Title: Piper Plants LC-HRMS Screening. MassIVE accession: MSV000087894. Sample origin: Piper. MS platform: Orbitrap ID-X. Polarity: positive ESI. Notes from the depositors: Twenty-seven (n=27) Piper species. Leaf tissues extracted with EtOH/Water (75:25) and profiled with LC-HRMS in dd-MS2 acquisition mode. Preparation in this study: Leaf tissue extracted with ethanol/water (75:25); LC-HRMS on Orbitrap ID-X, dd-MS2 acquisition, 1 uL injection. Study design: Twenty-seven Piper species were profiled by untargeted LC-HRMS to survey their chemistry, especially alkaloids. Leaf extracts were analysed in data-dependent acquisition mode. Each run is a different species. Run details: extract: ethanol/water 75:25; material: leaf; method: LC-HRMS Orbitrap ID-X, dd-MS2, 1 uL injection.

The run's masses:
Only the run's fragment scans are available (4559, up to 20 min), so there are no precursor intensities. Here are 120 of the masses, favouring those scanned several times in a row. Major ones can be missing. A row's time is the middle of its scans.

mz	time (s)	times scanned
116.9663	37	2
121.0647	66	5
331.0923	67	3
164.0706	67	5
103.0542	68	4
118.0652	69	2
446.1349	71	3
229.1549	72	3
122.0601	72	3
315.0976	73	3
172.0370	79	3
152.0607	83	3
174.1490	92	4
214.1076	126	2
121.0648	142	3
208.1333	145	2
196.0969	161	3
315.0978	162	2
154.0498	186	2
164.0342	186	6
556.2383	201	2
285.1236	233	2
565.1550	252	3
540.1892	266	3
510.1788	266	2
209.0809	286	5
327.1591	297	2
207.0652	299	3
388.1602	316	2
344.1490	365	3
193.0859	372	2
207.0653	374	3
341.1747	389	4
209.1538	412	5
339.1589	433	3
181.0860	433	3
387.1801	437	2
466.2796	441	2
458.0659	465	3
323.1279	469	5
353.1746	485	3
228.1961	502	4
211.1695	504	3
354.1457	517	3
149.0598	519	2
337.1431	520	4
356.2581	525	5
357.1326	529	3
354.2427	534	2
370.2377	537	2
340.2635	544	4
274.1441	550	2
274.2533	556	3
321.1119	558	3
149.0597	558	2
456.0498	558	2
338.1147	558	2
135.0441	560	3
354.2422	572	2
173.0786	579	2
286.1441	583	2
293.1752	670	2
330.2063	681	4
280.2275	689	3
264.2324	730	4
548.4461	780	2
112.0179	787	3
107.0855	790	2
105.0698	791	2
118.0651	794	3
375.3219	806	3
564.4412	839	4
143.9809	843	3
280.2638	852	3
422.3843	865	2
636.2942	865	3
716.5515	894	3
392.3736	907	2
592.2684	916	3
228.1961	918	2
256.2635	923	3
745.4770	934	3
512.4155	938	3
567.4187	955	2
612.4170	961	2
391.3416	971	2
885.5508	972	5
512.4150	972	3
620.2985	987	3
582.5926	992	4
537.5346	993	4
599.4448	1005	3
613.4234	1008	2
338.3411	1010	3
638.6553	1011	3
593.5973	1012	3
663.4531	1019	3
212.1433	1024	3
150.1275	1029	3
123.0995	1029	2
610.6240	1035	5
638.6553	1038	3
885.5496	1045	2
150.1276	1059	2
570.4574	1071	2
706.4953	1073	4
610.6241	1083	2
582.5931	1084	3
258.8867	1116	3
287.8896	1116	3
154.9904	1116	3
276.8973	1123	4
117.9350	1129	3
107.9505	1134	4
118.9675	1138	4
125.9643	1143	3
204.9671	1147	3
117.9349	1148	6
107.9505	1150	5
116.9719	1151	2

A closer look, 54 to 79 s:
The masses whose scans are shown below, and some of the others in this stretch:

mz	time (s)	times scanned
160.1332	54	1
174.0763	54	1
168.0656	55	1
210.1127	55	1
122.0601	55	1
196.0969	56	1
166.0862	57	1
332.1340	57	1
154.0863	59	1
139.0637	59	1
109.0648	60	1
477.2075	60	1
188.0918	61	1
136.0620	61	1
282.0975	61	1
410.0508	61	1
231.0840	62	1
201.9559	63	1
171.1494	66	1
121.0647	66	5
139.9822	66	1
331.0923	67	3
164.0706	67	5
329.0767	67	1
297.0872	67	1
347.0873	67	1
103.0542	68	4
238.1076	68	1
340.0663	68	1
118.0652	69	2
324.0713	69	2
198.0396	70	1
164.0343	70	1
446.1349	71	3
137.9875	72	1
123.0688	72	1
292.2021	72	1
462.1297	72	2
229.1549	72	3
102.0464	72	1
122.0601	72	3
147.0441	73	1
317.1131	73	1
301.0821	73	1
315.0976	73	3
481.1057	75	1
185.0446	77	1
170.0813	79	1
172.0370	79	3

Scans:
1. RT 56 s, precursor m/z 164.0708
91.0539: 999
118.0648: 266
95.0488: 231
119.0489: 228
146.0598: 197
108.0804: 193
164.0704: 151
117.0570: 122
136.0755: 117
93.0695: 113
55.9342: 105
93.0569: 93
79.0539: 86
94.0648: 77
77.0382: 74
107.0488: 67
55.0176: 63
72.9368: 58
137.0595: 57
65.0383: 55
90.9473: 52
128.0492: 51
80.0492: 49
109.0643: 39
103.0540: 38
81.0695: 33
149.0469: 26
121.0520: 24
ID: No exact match. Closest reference: Jineol, Oc1cnc2c(O)cccc2c1 ([M+H]+ 162.0550), shifted by +2.0157 (+H2). That gives C9H9NO2 ([M+H]+). The link is tentative.
Fragment ions: 65.0383 C5H5+ (loss of C4H5NO2); 77.0382 C6H5+ (loss of C3H5NO2); 79.0539 C6H7+ (loss of C3H3NO2); 81.0695 C6H9+ (loss of C3HNO2); 91.0539 C7H7+ (loss of C2H3NO2); 94.0648 C6H8N+ (loss of C3H2O2); 95.0488 C6H7O+ (loss of C3H3NO); 107.0488 C7H7O+ (loss of C2H3NO); 108.0804 C7H10N+ (loss of C2O2); 109.0643 C7H9O+ (loss of C2HNO); 117.0570 C8H7N+•; 118.0648 C8H8N+ (loss of CH2O2); 119.0489 C8H7O+ (loss of CH3NO); 136.0755 C8H10NO+ (loss of CO); 146.0598 C9H8NO+ (loss of H2O); 164.0704 C9H10NO2+ (precursor)

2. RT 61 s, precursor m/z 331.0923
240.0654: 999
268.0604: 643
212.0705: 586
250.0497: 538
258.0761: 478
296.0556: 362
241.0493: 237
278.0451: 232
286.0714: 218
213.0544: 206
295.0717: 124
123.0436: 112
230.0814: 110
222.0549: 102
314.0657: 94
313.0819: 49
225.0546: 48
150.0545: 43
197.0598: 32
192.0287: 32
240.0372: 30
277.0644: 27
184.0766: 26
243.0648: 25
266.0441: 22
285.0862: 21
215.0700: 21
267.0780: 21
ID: C16H15N2O6+; most likely C16H14N2O6 as [M+H]+. No structure assigned.
Fragment ions: 123.0436 C7H7O2+; 150.0545 C8H8NO2+ (loss of C8H7NO4); 212.0705 C13H10NO2+ (loss of C3H5NO4); 213.0544 C13H9O3+ (loss of C3H6N2O3); 222.0549 C14H8NO2+ (loss of C2H7NO4); 225.0546 C14H9O3+ (loss of C2H6N2O3); 230.0814 C13H12NO3+ (loss of C3H3NO3); 240.0654 C14H10NO3+ (loss of C2H5NO3); 241.0493 C14H9O4+ (loss of C2H6N2O2); 250.0497 C15H8NO3+; 258.0761 C14H12NO4+ (loss of C2H3NO2); 268.0604 C15H10NO4+ (loss of CH5NO2); 286.0714 C15H12NO5+ (loss of CH3NO); 295.0717 C16H11N2O4+ (loss of 2 H2O); 296.0556 C16H10NO5+ (loss of H2O + NH3); 313.0819 C16H13N2O5+ (loss of H2O); 314.0657 C16H12NO6+ (loss of NH3)

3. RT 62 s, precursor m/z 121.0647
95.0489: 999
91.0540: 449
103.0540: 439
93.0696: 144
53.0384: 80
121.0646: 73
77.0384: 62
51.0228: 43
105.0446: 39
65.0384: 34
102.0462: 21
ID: The ion is C8H9O+.
Fragment ions: 51.0228 C4H3+ (loss of C4H6O); 53.0384 C4H5+ (loss of C4H4O); 77.0384 C6H5+ (loss of C2H4O); 91.0540 C7H7+ (loss of CH2O); 93.0696 C7H9+ (loss of CO); 95.0489 C6H7O+ (loss of C2H2); 103.0540 C8H7+ (loss of H2O); 121.0646 C8H9O+ (precursor)

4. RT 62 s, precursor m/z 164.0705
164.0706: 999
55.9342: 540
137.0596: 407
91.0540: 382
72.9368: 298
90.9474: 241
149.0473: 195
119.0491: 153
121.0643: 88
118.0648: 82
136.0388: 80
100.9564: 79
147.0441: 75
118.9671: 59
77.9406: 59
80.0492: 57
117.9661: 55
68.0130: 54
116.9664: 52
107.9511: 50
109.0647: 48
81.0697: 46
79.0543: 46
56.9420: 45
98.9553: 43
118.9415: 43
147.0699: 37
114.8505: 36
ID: The ion is C9H10NO2+.
Fragment ions: 68.0130 C3H2NO+ (loss of C6H8O); 79.0543 C6H7+ (loss of C3H3NO2); 80.0492 C5H6N+ (loss of C4H4O2); 81.0697 C6H9+ (loss of C3HNO2); 91.0540 C7H7+ (loss of C2H3NO2); 109.0647 C7H9O+ (loss of C2HNO); 118.0648 C8H8N+ (loss of CH2O2); 119.0491 C8H7O+ (loss of CH3NO); 121.0643 C8H9O+ (loss of HNCO); 136.0388 C7H6NO2+ (loss of C2H4); 137.0596 C8H9O2+ (loss of HCN); 147.0441 C9H7O2+ (loss of NH3); 149.0473 C8H7NO2+•; 164.0706 C9H10NO2+ (precursor)

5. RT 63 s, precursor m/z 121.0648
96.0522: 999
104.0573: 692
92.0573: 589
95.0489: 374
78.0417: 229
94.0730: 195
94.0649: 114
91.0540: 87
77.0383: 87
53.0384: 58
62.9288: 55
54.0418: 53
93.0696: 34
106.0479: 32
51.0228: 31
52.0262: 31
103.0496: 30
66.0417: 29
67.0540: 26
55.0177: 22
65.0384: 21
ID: The ion is C8H9O+. Much of the strong signal is not assigned to this ion.

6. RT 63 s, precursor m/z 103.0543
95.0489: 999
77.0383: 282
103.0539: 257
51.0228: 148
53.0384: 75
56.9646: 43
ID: The ion is C8H7+. Much of the strong signal is not assigned to this ion.

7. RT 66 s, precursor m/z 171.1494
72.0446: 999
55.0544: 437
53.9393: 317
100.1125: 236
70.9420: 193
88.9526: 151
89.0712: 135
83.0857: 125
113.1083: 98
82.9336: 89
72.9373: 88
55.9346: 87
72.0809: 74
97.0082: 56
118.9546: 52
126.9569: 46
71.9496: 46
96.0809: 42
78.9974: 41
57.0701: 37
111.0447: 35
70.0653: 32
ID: C9H19N2O+; most likely C9H18N2O as [M+H]+. No structure assigned.
Fragment ions: 55.0544 C4H7+ (loss of C5H12N2O); 72.0446 C3H6NO+ (loss of C6H13N); 72.0809 C4H10N+ (loss of C5H9NO); 83.0857 C6H11+ (loss of C3H8N2O); 89.0712 C3H9N2O+ (loss of C6H10); 96.0809 C6H10N+ (loss of C3H9NO); 100.1125 C6H14N+ (loss of C3H5NO)
Candidates for C9H18N2O [M+H]+, with the chance of each: 3-Cyclohexyl-1,1-dimethylurea, CN(C)C(=O)NC1CCCCC1 (0.13); none of these (0.87)

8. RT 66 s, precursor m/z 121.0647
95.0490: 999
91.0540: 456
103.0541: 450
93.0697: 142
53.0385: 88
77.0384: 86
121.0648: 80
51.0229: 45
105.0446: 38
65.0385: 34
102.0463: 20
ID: The ion is C8H9O+.
Fragment ions: 51.0229 C4H3+ (loss of C4H6O); 53.0385 C4H5+ (loss of C4H4O); 77.0384 C6H5+ (loss of C2H4O); 91.0540 C7H7+ (loss of CH2O); 93.0697 C7H9+ (loss of CO); 95.0490 C6H7O+ (loss of C2H2); 103.0541 C8H7+ (loss of H2O); 121.0648 C8H9O+ (precursor)

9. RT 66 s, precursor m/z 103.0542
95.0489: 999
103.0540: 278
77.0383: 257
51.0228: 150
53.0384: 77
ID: The ion is C8H7+. Much of the strong signal is not assigned to this ion.

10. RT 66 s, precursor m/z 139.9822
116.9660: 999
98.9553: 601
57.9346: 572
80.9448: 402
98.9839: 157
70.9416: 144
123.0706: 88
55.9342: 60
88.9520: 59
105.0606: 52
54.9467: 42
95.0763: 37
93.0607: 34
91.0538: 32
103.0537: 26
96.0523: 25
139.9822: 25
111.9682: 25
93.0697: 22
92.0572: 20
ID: Likely inorganic or metal-containing ion.

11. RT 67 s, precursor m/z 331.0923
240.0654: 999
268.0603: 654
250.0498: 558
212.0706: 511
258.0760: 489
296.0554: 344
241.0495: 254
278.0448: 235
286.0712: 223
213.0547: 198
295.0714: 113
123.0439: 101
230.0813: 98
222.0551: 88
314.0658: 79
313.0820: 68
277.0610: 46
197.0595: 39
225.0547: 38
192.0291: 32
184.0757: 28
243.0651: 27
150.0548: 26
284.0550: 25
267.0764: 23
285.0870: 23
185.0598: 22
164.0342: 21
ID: C16H15N2O6+; most likely C16H14N2O6 as [M+H]+. No structure assigned.
Fragment ions: 123.0439 C7H7O2+; 212.0706 C13H10NO2+ (loss of C3H5NO4); 213.0547 C13H9O3+ (loss of C3H6N2O3); 222.0551 C14H8NO2+ (loss of C2H7NO4); 230.0813 C13H12NO3+ (loss of C3H3NO3); 240.0654 C14H10NO3+ (loss of C2H5NO3); 241.0495 C14H9O4+ (loss of C2H6N2O2); 250.0498 C15H8NO3+; 258.0760 C14H12NO4+ (loss of C2H3NO2); 268.0603 C15H10NO4+ (loss of CH5NO2); 277.0610 C16H9N2O3+ (loss of 3 H2O); 286.0712 C15H12NO5+ (loss of CH3NO); 295.0714 C16H11N2O4+ (loss of 2 H2O); 296.0554 C16H10NO5+ (loss of H2O + NH3); 313.0820 C16H13N2O5+ (loss of H2O); 314.0658 C16H12NO6+ (loss of NH3)

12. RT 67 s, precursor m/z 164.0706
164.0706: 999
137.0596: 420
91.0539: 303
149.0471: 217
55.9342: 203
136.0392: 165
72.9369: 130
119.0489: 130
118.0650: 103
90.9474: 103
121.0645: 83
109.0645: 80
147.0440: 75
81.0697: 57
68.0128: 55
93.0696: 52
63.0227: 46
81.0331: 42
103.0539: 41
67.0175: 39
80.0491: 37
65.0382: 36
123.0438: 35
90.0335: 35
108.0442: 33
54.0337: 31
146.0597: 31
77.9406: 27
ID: The ion is C9H10NO2+.
Fragment ions: 54.0337 C3H4N+ (loss of C6H6O2); 63.0227 C5H3+ (loss of C4H7NO2); 65.0382 C5H5+ (loss of C4H5NO2); 67.0175 C4H3O+ (loss of C5H7NO); 68.0128 C3H2NO+ (loss of C6H8O); 80.0491 C5H6N+ (loss of C4H4O2); 81.0331 C5H5O+ (loss of C4H5NO); 81.0697 C6H9+ (loss of C3HNO2); 90.0335 C6H4N+ (loss of C3H6O2); 91.0539 C7H7+ (loss of C2H3NO2); 93.0696 C7H9+ (loss of C2HNO2); 103.0539 C8H7+ (loss of CH3NO2); 108.0442 C6H6NO+ (loss of C3H4O); 109.0645 C7H9O+ (loss of C2HNO); 118.0650 C8H8N+ (loss of CH2O2); 119.0489 C8H7O+ (loss of CH3NO); 121.0645 C8H9O+ (loss of HNCO); 123.0438 C7H7O2+ (loss of C2H3N); 136.0392 C7H6NO2+ (loss of C2H4); 137.0596 C8H9O2+ (loss of HCN); 146.0597 C9H8NO+ (loss of H2O); 147.0440 C9H7O2+ (loss of NH3); 149.0471 C8H7NO2+•; 164.0706 C9H10NO2+ (precursor)

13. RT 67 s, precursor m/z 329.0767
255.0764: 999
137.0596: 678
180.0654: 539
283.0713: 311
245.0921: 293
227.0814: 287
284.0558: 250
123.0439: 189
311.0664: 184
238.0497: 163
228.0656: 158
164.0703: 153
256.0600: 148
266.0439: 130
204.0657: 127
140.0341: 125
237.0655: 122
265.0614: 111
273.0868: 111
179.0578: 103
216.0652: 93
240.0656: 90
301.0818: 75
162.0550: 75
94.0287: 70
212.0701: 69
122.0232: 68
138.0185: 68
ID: C16H13N2O6+; most likely C16H12N2O6 as [M+H]+. No structure assigned.
Fragment ions: 94.0287 C5H4NO+; 122.0232 C6H4NO2+; 123.0439 C7H7O2+; 137.0596 C8H9O2+ (loss of C8H4N2O4); 138.0185 C6H4NO3+ (loss of C10H9NO3); 140.0341 C6H6NO3+ (loss of C10H7NO3); 162.0550 C9H8NO2+ (loss of C7H5NO4); 179.0578 C9H9NO3+•; 204.0657 C11H10NO3+ (loss of C5H3NO3); 212.0701 C13H10NO2+ (loss of C3H3NO4); 216.0652 C12H10NO3+ (loss of C4H3NO3); 227.0814 C13H11N2O2+ (loss of C3H2O4); 228.0656 C13H10NO3+ (loss of C3H3NO3); 237.0655 C14H9N2O2+ (loss of C2H4O4); 238.0497 C14H8NO3+ (loss of C2H5NO3); 240.0656 C14H10NO3+ (loss of C2H3NO3); 245.0921 C13H13N2O3+ (loss of C3O3); 255.0764 C14H11N2O3+ (loss of C2H2O3); 256.0600 C14H10NO4+ (loss of C2H3NO2); 266.0439 C15H8NO4+ (loss of CH5NO2); 273.0868 C14H13N2O4+ (loss of C2O2); 283.0713 C15H11N2O4+ (loss of CH2O2); 284.0558 C15H10NO5+ (loss of CH3NO); 301.0818 C15H13N2O5+ (loss of CO); 311.0664 C16H11N2O5+ (loss of H2O)

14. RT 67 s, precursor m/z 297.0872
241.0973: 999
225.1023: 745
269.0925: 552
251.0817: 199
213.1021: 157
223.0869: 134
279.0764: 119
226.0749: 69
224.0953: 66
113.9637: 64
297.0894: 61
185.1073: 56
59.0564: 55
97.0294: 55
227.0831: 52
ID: The ion is C16H13N2O4+.
Fragment ions: 213.1021 C13H13N2O+ (loss of C3O3); 223.0869 C14H11N2O+ (loss of C2H2O3); 225.1023 C14H13N2O+ (loss of C2O3); 241.0973 C14H13N2O2+ (loss of C2O2); 251.0817 C15H11N2O2+ (loss of CH2O2); 269.0925 C15H13N2O3+ (loss of CO); 279.0764 C16H11N2O3+ (loss of H2O); 297.0894 C16H13N2O4+ (precursor)

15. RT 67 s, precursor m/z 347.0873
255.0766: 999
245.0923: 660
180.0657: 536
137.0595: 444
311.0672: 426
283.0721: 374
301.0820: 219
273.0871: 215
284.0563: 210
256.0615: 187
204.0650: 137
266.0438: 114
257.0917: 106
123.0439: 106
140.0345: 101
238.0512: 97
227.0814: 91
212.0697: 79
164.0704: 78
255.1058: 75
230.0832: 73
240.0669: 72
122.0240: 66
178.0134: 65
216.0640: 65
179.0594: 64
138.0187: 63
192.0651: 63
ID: C16H15N2O7+; most likely C16H14N2O7 as [M+H]+. No structure assigned.
Fragment ions: 122.0240 C6H4NO2+; 123.0439 C7H7O2+; 137.0595 C8H9O2+; 138.0187 C6H4NO3+; 140.0345 C6H6NO3+; 164.0704 C9H10NO2+ (loss of C7H5NO5); 179.0594 C12H7N2+ (loss of C4H8O7); 180.0657 C9H10NO3+ (loss of C7H5NO4); 192.0651 C10H10NO3+ (loss of C6H5NO4); 204.0650 C11H10NO3+ (loss of C5H5NO4); 212.0697 C13H10NO2+ (loss of C3H5NO5); 227.0814 C13H11N2O2+ (loss of C3H4O5); 245.0923 C13H13N2O3+ (loss of C3H2O4); 255.0766 C14H11N2O3+ (loss of C2H4O4); 257.0917 C14H13N2O3+ (loss of C2H2O4); 266.0438 C15H8NO4+; 273.0871 C14H13N2O4+ (loss of C2H2O3); 301.0820 C15H13N2O5+ (loss of CH2O2)

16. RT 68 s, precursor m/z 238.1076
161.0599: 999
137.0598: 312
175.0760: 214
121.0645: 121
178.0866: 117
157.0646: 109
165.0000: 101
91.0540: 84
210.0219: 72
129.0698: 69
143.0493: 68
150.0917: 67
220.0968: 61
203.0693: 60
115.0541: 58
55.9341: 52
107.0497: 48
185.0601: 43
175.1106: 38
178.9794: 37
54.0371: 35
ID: C12H16NO4+; most likely C12H15NO4 as [M+H]+. No structure assigned.
Fragment ions: 91.0540 C7H7+ (loss of C5H9NO4); 107.0497 C7H7O+ (loss of C5H9NO3); 115.0541 C9H7+ (loss of C3H9NO4); 121.0645 C8H9O+ (loss of C4H7NO3); 129.0698 C10H9+ (loss of C2H7NO4); 137.0598 C8H9O2+ (loss of C4H7NO2); 143.0493 C10H7O+; 150.0917 C9H12NO+ (loss of C3H4O3); 157.0646 C11H9O+; 161.0599 C10H9O2+ (loss of C2H7NO2); 175.0760 C11H11O2+ (loss of CH5NO2); 178.0866 C10H12NO2+ (loss of C2H4O2); 185.0601 C12H9O2+ (loss of 2 H2O + NH3); 203.0693 C12H11O3+ (loss of H2O + NH3); 220.0968 C12H14NO3+ (loss of H2O)
Candidates for C12H15NO4 [M+H]+, with the chance of each: O=C(O)CCC1NCCc2cc(O)c(O)cc21 (in silico) (0.11); CC1(CC(=O)O)NCCc2cc(O)c(O)cc21 (in silico) (0.03); none of these (0.86)

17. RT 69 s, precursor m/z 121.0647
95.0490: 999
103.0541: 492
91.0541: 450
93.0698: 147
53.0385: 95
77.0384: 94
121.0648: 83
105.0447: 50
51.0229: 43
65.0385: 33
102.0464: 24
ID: The ion is C8H9O+.
Fragment ions: 51.0229 C4H3+ (loss of C4H6O); 53.0385 C4H5+ (loss of C4H4O); 77.0384 C6H5+ (loss of C2H4O); 91.0541 C7H7+ (loss of CH2O); 93.0698 C7H9+ (loss of CO); 95.0490 C6H7O+ (loss of C2H2); 103.0541 C8H7+ (loss of H2O); 121.0648 C8H9O+ (precursor)

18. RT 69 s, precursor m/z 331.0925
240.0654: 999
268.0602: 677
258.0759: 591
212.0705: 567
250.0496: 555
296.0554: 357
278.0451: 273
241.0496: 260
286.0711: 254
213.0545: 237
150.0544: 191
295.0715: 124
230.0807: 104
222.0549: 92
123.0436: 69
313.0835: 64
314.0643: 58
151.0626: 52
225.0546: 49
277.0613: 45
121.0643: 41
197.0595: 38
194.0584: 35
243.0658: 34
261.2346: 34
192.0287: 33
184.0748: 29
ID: C16H15N2O6+; most likely C16H14N2O6 as [M+H]+. No structure assigned.
Fragment ions: 121.0643 C8H9O+; 123.0436 C7H7O2+; 150.0544 C8H8NO2+ (loss of C8H7NO4); 212.0705 C13H10NO2+ (loss of C3H5NO4); 213.0545 C13H9O3+ (loss of C3H6N2O3); 222.0549 C14H8NO2+ (loss of C2H7NO4); 225.0546 C14H9O3+ (loss of C2H6N2O3); 230.0807 C13H12NO3+ (loss of C3H3NO3); 240.0654 C14H10NO3+ (loss of C2H5NO3); 241.0496 C14H9O4+ (loss of C2H6N2O2); 250.0496 C15H8NO3+; 258.0759 C14H12NO4+ (loss of C2H3NO2); 268.0602 C15H10NO4+ (loss of CH5NO2); 277.0613 C16H9N2O3+ (loss of 3 H2O); 286.0711 C15H12NO5+ (loss of CH3NO); 295.0715 C16H11N2O4+ (loss of 2 H2O); 296.0554 C16H10NO5+ (loss of H2O + NH3); 314.0643 C16H12NO6+ (loss of NH3)

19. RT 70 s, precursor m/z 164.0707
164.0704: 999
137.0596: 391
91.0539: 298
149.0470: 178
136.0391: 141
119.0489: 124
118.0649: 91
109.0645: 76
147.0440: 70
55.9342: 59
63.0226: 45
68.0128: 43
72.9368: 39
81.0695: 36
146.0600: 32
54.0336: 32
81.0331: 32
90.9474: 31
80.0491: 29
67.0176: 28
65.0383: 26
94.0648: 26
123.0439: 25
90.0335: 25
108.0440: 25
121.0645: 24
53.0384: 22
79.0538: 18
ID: The ion is C9H10NO2+.
Fragment ions: 53.0384 C4H5+ (loss of C5H5NO2); 54.0336 C3H4N+ (loss of C6H6O2); 63.0226 C5H3+ (loss of C4H7NO2); 65.0383 C5H5+ (loss of C4H5NO2); 67.0176 C4H3O+ (loss of C5H7NO); 68.0128 C3H2NO+ (loss of C6H8O); 79.0538 C6H7+ (loss of C3H3NO2); 80.0491 C5H6N+ (loss of C4H4O2); 81.0331 C5H5O+ (loss of C4H5NO); 81.0695 C6H9+ (loss of C3HNO2); 90.0335 C6H4N+ (loss of C3H6O2); 91.0539 C7H7+ (loss of C2H3NO2); 94.0648 C6H8N+ (loss of C3H2O2); 108.0440 C6H6NO+ (loss of C3H4O); 109.0645 C7H9O+ (loss of C2HNO); 118.0649 C8H8N+ (loss of CH2O2); 119.0489 C8H7O+ (loss of CH3NO); 121.0645 C8H9O+ (loss of HNCO); 123.0439 C7H7O2+ (loss of C2H3N); 136.0391 C7H6NO2+ (loss of C2H4); 137.0596 C8H9O2+ (loss of HCN); 146.0600 C9H8NO+ (loss of H2O); 147.0440 C9H7O2+ (loss of NH3); 149.0470 C8H7NO2+•; 164.0704 C9H10NO2+ (precursor)

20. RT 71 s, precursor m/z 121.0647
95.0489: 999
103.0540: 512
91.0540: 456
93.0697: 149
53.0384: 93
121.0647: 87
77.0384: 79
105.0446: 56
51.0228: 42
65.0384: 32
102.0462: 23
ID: The ion is C8H9O+.
Fragment ions: 51.0228 C4H3+ (loss of C4H6O); 53.0384 C4H5+ (loss of C4H4O); 77.0384 C6H5+ (loss of C2H4O); 91.0540 C7H7+ (loss of CH2O); 93.0697 C7H9+ (loss of CO); 95.0489 C6H7O+ (loss of C2H2); 103.0540 C8H7+ (loss of H2O); 121.0647 C8H9O+ (precursor)

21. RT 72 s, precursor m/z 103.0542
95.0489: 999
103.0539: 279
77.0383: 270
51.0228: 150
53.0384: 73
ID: The ion is C8H7+. Much of the strong signal is not assigned to this ion.

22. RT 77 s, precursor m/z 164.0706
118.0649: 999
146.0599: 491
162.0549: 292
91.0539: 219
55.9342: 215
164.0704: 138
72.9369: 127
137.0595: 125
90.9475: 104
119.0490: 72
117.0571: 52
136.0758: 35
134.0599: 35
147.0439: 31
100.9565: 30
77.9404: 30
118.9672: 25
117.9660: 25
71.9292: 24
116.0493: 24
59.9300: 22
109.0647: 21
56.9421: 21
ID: The ion is C9H10NO2+.
Fragment ions: 91.0539 C7H7+ (loss of C2H3NO2); 118.0649 C8H8N+ (loss of CH2O2); 119.0490 C8H7O+ (loss of CH3NO); 137.0595 C8H9O2+ (loss of HCN); 146.0599 C9H8NO+ (loss of H2O); 164.0704 C9H10NO2+ (precursor)
Candidates for C9H9NO2 [M+H]+, with the chance of each: 3,4-dihydroisoquinoline-6,7-diol, Oc1cc2c(cc1O)CCN=C2 (0.16); 3,4-dihydroisoquinoline-7,8-diol, Oc1ccc2c(c1O)C=NCC2 (0.07); none of these (0.77)

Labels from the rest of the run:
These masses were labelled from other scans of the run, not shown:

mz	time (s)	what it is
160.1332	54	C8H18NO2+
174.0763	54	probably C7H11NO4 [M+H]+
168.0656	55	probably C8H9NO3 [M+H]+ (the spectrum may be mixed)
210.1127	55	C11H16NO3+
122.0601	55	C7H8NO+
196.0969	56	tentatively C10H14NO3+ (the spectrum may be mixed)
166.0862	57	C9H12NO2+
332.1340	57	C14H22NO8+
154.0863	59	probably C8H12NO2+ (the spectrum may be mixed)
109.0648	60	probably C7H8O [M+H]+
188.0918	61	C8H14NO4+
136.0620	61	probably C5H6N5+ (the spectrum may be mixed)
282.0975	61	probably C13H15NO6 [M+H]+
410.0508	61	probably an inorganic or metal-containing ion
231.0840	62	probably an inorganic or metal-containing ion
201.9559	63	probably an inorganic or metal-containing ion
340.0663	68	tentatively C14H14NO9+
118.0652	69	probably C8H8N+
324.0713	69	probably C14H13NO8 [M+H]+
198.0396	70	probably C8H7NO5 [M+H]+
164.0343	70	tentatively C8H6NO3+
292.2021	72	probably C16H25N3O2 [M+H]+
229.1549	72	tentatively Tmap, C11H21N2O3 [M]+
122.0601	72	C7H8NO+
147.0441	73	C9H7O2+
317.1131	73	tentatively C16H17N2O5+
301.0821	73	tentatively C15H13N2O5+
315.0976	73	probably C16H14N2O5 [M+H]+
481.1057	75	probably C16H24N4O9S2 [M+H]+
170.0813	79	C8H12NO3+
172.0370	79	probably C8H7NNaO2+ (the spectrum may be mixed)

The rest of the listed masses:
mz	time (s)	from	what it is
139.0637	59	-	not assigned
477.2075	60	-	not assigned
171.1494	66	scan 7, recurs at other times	probably C9H18N2O [M+H]+ (perhaps background, or a peak's tail)
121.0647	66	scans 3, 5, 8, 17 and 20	C8H9O+
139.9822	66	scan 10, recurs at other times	probably an inorganic or metal-containing ion (perhaps background, or a peak's tail)
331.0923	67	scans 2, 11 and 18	probably C16H14N2O6 [M+H]+
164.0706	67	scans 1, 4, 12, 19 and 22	probably C9H9NO2 [M+H]+
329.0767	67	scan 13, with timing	probably [M+H-H2O]+ of the molecule that gives 347.0873 (C16H14N2O7)
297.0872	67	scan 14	C16H13N2O4+
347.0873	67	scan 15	probably C16H14N2O7 [M+H]+
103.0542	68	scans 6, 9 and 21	probably C8H7+ (the spectrum may be mixed)
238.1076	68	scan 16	probably C12H15NO4 [M+H]+
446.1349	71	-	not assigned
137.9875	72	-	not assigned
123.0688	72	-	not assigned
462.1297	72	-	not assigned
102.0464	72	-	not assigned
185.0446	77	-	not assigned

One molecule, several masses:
- At 67 s, 2 masses probably come from one molecule, C16H14N2O7: 347.0873 [M+H]+ and 329.0767 [M+H-H2O]+.